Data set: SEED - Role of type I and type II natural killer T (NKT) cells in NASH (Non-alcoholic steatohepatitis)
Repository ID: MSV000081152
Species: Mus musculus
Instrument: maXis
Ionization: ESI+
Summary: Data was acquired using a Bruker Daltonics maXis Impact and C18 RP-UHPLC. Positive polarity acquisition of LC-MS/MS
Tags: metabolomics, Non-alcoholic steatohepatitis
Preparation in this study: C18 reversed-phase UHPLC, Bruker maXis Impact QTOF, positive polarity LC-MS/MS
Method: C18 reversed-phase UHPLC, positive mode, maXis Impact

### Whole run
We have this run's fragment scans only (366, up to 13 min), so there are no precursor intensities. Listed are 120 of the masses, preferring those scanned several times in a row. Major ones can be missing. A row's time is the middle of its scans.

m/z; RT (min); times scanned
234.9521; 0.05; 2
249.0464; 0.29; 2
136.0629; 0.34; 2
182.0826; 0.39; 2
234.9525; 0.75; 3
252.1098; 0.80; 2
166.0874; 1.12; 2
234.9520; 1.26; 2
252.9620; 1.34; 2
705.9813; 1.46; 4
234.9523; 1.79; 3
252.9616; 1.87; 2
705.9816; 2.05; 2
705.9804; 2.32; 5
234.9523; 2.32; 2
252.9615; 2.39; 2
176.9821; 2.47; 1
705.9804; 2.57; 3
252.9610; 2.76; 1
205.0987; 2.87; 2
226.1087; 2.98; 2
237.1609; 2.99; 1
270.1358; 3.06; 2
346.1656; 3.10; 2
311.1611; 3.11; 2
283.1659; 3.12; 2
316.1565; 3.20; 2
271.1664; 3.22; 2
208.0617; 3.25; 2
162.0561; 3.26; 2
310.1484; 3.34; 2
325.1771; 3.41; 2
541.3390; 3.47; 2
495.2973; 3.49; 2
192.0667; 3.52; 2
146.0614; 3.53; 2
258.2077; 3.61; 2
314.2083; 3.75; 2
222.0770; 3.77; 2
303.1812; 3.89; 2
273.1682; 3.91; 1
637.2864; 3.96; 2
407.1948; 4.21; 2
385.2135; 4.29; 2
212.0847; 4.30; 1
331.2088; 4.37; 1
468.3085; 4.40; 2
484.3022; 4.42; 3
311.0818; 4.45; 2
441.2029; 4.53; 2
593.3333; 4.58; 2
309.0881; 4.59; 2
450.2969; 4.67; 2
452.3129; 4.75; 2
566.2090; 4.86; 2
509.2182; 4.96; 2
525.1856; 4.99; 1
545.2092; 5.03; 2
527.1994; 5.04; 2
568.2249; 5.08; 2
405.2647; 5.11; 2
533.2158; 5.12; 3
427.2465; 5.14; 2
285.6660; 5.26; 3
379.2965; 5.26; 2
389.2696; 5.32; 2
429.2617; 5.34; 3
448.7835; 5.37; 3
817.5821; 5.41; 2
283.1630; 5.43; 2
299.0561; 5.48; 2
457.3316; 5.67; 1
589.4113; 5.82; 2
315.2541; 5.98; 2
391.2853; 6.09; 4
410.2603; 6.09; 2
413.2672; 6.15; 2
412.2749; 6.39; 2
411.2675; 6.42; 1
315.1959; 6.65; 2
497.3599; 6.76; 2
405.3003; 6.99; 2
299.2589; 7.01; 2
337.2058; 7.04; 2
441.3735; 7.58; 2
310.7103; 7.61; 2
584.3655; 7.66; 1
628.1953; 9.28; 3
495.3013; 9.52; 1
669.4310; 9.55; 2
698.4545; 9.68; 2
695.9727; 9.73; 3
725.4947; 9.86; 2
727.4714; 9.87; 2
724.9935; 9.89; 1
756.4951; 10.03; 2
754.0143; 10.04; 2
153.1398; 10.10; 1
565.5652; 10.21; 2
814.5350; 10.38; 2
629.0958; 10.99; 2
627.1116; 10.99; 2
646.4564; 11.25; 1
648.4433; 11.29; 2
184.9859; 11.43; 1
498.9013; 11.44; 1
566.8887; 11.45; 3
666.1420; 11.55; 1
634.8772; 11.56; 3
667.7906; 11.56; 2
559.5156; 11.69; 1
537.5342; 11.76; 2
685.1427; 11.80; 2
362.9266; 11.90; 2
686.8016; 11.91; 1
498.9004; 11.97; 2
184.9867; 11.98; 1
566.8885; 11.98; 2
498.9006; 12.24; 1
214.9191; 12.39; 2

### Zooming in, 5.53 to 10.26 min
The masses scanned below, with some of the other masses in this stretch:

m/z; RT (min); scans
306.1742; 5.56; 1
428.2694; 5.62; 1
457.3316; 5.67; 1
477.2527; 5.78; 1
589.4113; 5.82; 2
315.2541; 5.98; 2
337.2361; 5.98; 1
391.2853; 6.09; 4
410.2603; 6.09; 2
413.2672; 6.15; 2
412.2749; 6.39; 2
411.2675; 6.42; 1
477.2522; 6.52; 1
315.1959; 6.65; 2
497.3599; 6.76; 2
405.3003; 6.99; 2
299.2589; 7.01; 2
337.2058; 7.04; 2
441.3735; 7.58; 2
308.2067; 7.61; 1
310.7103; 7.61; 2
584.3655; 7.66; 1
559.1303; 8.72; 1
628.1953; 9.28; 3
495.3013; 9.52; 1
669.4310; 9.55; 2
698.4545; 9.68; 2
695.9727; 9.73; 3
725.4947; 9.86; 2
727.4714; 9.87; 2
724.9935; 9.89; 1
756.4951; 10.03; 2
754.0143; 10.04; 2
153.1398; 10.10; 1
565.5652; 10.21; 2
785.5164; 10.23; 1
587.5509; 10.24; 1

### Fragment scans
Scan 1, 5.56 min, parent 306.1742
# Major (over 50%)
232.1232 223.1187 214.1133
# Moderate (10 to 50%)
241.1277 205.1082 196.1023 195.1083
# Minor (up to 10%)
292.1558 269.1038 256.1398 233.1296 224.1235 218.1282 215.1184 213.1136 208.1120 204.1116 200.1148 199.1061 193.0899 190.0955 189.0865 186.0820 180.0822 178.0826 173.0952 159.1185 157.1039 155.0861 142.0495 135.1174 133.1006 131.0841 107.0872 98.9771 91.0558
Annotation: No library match. No formula scored well. Fragments with one fitting formula: 159.1185 C12H15+, 107.0872 C8H11+, 91.0558 C7H7+.

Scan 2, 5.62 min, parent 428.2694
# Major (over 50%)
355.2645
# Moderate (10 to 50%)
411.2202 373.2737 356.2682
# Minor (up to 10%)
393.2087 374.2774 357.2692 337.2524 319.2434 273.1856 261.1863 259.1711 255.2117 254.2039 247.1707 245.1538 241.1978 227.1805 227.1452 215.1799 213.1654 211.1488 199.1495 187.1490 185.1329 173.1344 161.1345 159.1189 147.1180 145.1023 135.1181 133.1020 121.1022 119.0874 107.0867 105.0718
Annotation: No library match. No formula scored well. Fragments with one fitting formula: 147.1180 C11H15+, 145.1023 C11H13+.

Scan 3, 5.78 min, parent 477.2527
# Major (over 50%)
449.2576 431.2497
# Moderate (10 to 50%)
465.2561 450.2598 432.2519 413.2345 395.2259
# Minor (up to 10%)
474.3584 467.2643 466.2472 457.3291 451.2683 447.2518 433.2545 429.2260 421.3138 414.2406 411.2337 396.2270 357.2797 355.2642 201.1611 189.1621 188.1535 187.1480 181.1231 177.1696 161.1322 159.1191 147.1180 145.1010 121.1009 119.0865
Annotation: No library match. No formula scored well. Losses from the precursor: CO to 449.2576, CH2O2 to 431.2497.

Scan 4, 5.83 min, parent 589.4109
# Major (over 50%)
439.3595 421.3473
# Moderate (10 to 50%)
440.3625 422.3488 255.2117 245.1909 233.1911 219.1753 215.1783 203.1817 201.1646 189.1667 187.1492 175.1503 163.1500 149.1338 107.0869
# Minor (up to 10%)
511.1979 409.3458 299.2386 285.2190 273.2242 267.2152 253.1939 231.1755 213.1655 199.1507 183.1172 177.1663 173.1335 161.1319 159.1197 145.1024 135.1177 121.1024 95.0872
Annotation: Ion C35H57O7+, likely [M+H]+ of C35H56O7; structure open.
Annotated peaks:
439.3595: C30H47O2+ loss of C5H10O5
421.3473: C30H45O+ loss of C5H12O6
299.2386: C21H31O+
273.2242: C19H29O+
255.2117: C19H27+
245.1909: C17H25O+
233.1911: C16H25O+
231.1755: C16H23O+
219.1753: C15H23O+
213.1655: C16H21+
203.1817: C15H23+
201.1646: C15H21+
199.1507: C15H19+
189.1667: C14H21+
187.1492: C14H19+
183.1172: C14H15+
177.1663: C13H21+
175.1503: C13H19+
173.1335: C13H17+
163.1500: C12H19+
149.1338: C11H17+
145.1024: C11H13+
135.1177: C10H15+
121.1024: C9H13+
107.0869: C8H11+
95.0872: C7H11+

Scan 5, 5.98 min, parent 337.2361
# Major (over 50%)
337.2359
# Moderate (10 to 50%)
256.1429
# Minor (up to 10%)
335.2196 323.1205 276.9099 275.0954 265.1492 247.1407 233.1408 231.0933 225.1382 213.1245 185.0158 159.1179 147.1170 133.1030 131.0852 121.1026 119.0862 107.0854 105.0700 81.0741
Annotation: Composition C18H34NaO4+; not identified further. This ion alone may not settle the call.

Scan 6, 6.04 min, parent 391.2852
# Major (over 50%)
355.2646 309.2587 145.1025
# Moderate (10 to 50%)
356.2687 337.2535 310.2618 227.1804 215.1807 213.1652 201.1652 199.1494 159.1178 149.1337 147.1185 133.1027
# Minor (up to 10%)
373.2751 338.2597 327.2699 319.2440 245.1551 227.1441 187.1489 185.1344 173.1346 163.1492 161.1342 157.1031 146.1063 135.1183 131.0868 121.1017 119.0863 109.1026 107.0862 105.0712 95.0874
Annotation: Level 2: 12-Ketolithocholic acid | C24H38O4 | [M+H]+ | C12CCC3C(CC(=O)C4(C)C(C(C)CCC(=O)O)CCC34)C1(C)CCC(O)C2.
Annotated peaks:
373.2751: C24H37O3+ loss of H2O
355.2646: C24H35O2+ loss of 2 H2O
337.2535: C24H33O+ loss of 3 H2O
327.2699: C23H35O+ loss of CH2O2 + H2O
319.2440: C24H31+
309.2587: C23H33+
245.1551: C16H21O2+ loss of C8H18O2
227.1804: C17H23+ loss of C7H16O4
215.1807: C16H23+ loss of C8H16O4
213.1652: C16H21+ loss of C8H18O4
201.1652: C15H21+ loss of C9H18O4
199.1494: C15H19+ loss of C9H20O4
187.1489: C14H19+
185.1344: C14H17+
173.1346: C13H17+
163.1492: C12H19+
161.1342: C12H17+
159.1178: C12H15+
157.1031: C12H13+
149.1337: C11H17+
147.1185: C11H15+
145.1025: C11H13+
135.1183: C10H15+
133.1027: C10H13+
131.0868: C10H11+
121.1017: C9H13+
119.0863: C9H11+
109.1026: C8H13+
107.0862: C8H11+
105.0712: C8H9+
95.0874: C7H11+

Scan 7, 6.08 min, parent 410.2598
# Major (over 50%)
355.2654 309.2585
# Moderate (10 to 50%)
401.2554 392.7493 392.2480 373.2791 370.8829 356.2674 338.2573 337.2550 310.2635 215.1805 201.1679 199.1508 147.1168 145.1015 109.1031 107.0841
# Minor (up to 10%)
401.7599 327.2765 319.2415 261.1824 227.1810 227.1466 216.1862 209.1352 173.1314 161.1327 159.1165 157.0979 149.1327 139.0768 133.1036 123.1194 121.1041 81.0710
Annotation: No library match. No formula scored well. Fragments with one fitting formula: 109.1031 C8H13+, 81.0710 C6H9+.

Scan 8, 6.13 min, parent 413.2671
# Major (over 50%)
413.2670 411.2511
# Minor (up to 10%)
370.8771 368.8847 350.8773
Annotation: Comes out with scan 6, and together they fit one molecule, C24H38O4, as [M+H]+ there and [M+Na]+ here. The ion is then C24H38NaO4+.

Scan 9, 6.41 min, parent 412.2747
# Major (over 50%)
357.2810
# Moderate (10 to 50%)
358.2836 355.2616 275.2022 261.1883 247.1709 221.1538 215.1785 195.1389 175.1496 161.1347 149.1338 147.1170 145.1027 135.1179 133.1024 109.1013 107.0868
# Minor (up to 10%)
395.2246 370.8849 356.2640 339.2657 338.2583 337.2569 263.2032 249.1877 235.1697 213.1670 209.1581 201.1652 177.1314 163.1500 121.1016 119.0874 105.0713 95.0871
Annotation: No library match. No formula scored well. Fragments with one fitting formula: 163.1500 C12H19+, 161.1347 C12H17+, 149.1338 C11H17+, 145.1027 C11H13+, 135.1179 C10H15+, 133.1024 C10H13+, 119.0874 C9H11+, 107.0868 C8H11+, 105.0713 C8H9+, 95.0871 C7H11+.

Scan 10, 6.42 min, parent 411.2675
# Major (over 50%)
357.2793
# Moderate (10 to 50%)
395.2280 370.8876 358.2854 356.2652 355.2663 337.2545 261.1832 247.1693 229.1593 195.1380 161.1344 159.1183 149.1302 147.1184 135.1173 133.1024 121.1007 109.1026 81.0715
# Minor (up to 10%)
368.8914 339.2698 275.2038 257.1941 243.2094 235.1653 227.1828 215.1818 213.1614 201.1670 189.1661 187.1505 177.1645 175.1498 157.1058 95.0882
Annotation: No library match. No formula scored well. Fragments with one fitting formula: 161.1344 C12H17+, 159.1183 C12H15+, 147.1184 C11H15+, 133.1024 C10H13+, 109.1026 C8H13+, 81.0715 C6H9+.

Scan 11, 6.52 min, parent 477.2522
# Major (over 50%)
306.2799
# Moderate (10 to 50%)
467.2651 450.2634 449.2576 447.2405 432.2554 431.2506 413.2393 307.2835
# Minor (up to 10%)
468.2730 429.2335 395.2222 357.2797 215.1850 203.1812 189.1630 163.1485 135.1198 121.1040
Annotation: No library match. No formula scored well. Losses from the precursor: CO to 449.2576, CH2O2 to 431.2506, CH2O2 + H2O to 413.2393.

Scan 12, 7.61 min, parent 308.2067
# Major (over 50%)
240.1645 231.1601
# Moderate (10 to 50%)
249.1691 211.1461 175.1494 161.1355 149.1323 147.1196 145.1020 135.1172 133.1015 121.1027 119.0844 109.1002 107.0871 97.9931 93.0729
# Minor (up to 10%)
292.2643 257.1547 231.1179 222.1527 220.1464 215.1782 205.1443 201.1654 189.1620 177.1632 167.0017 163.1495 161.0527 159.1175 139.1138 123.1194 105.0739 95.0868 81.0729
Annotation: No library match. No formula scored well. Fragments with one fitting formula: 163.1495 C12H19+, 145.1020 C11H13+, 139.1138 C9H15O+, 121.1027 C9H13+, 107.0871 C8H11+, 95.0868 C7H11+.

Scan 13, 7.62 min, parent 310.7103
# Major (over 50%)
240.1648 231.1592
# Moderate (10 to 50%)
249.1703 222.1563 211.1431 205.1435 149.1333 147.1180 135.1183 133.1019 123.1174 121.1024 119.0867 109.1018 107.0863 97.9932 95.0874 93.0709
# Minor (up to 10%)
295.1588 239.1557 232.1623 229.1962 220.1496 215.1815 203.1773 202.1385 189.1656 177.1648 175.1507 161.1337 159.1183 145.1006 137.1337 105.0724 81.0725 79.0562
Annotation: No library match. No formula scored well. Fragments with one fitting formula: 109.1018 C8H13+, 107.0863 C8H11+, 95.0874 C7H11+, 93.0709 C7H9+.

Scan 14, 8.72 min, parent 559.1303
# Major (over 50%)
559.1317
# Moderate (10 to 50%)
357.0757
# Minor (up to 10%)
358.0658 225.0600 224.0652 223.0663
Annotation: Reads as siloxane background ion. This scan alone may not settle the call.

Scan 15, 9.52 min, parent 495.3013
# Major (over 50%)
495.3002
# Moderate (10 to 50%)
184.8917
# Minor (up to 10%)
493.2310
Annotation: Tentative composition C33H39N2O2+. This scan alone may not settle the call.

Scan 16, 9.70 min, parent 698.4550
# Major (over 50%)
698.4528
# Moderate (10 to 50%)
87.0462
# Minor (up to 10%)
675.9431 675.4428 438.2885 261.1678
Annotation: Reads as siloxane background ion. This scan alone may not settle the call.

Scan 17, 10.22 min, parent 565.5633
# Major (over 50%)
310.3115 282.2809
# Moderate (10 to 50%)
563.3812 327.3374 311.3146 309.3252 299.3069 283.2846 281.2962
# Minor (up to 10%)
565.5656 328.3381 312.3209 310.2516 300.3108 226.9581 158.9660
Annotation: [M+H]+ of C36H72N2O2; probably N-[2-(hexadecanoylamino)ethyl]octadecanamide, CCCCCCCCCCCCCCCCCC(=O)NCCNC(=O)CCCCCCCCCCCCCCC or a near isomer. Likely class: Fatty Acyls.
Annotated peaks:
565.5656: C36H73N2O2+ precursor
327.3374: C20H43N2O+
310.3115: C20H40NO+
299.3069: C18H39N2O+
282.2809: C18H36NO+
281.2962: C18H37N2+

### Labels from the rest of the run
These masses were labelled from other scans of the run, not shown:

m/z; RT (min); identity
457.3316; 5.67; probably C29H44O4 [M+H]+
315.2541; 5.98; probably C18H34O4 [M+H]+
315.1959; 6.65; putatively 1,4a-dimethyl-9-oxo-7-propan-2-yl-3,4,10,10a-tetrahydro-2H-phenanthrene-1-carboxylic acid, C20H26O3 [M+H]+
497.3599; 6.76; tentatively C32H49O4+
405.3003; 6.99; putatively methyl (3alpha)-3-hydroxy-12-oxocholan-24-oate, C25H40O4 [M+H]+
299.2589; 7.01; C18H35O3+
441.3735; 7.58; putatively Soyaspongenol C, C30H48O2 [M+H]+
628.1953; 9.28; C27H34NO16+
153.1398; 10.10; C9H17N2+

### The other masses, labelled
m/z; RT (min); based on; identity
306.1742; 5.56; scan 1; unlabelled
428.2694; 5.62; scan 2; unlabelled
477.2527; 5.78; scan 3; unlabelled
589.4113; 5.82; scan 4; probably C35H56O7 [M+H]+
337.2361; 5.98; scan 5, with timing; probably [M+Na]+ of the molecule that gives 315.2541 (C18H34O4)
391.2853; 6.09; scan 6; putatively 12-Ketolithocholic acid, C24H38O4 [M+H]+
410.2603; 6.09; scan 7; unlabelled
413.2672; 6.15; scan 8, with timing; probably [M+Na]+ of the molecule that gives 391.2853 (putatively 12-Ketolithocholic acid)
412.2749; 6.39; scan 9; unlabelled
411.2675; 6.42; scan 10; unlabelled
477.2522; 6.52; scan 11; unlabelled
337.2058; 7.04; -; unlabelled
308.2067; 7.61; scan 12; unlabelled
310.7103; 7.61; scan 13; unlabelled
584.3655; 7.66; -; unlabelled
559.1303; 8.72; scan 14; probably a siloxane background ion
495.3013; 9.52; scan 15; tentatively C33H39N2O2+
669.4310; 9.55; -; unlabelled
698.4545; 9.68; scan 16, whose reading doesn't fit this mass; unlabelled
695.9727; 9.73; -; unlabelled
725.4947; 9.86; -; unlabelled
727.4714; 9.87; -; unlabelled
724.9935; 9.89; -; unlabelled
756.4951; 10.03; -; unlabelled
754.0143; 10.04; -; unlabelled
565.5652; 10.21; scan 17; likely N-[2-(hexadecanoylamino)ethyl]octadecanamide or an isomer, C36H72N2O2 [M+H]+, usually a lab contaminant
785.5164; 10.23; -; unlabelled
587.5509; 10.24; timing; probably [M+Na]+ of the molecule that gives 565.5652 (likely N-[2-(hexadecanoylamino)ethyl]octadecanamide or an isomer), usually a lab contaminant

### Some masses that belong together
- At 5.98 min, 2 masses probably come from one molecule, C18H34O4: 315.2541 [M+H]+ and 337.2361 [M+Na]+.
- At 6.09 min, 2 masses probably come from one molecule, putatively 12-Ketolithocholic acid (C24H38O4): 391.2853 [M+H]+ and 413.2672 [M+Na]+.
- At 10.21 min, 2 masses probably come from one molecule, likely N-[2-(hexadecanoylamino)ethyl]octadecanamide or an isomer (C36H72N2O2), usually a lab contaminant: 565.5652 [M+H]+ and 587.5509 [M+Na]+.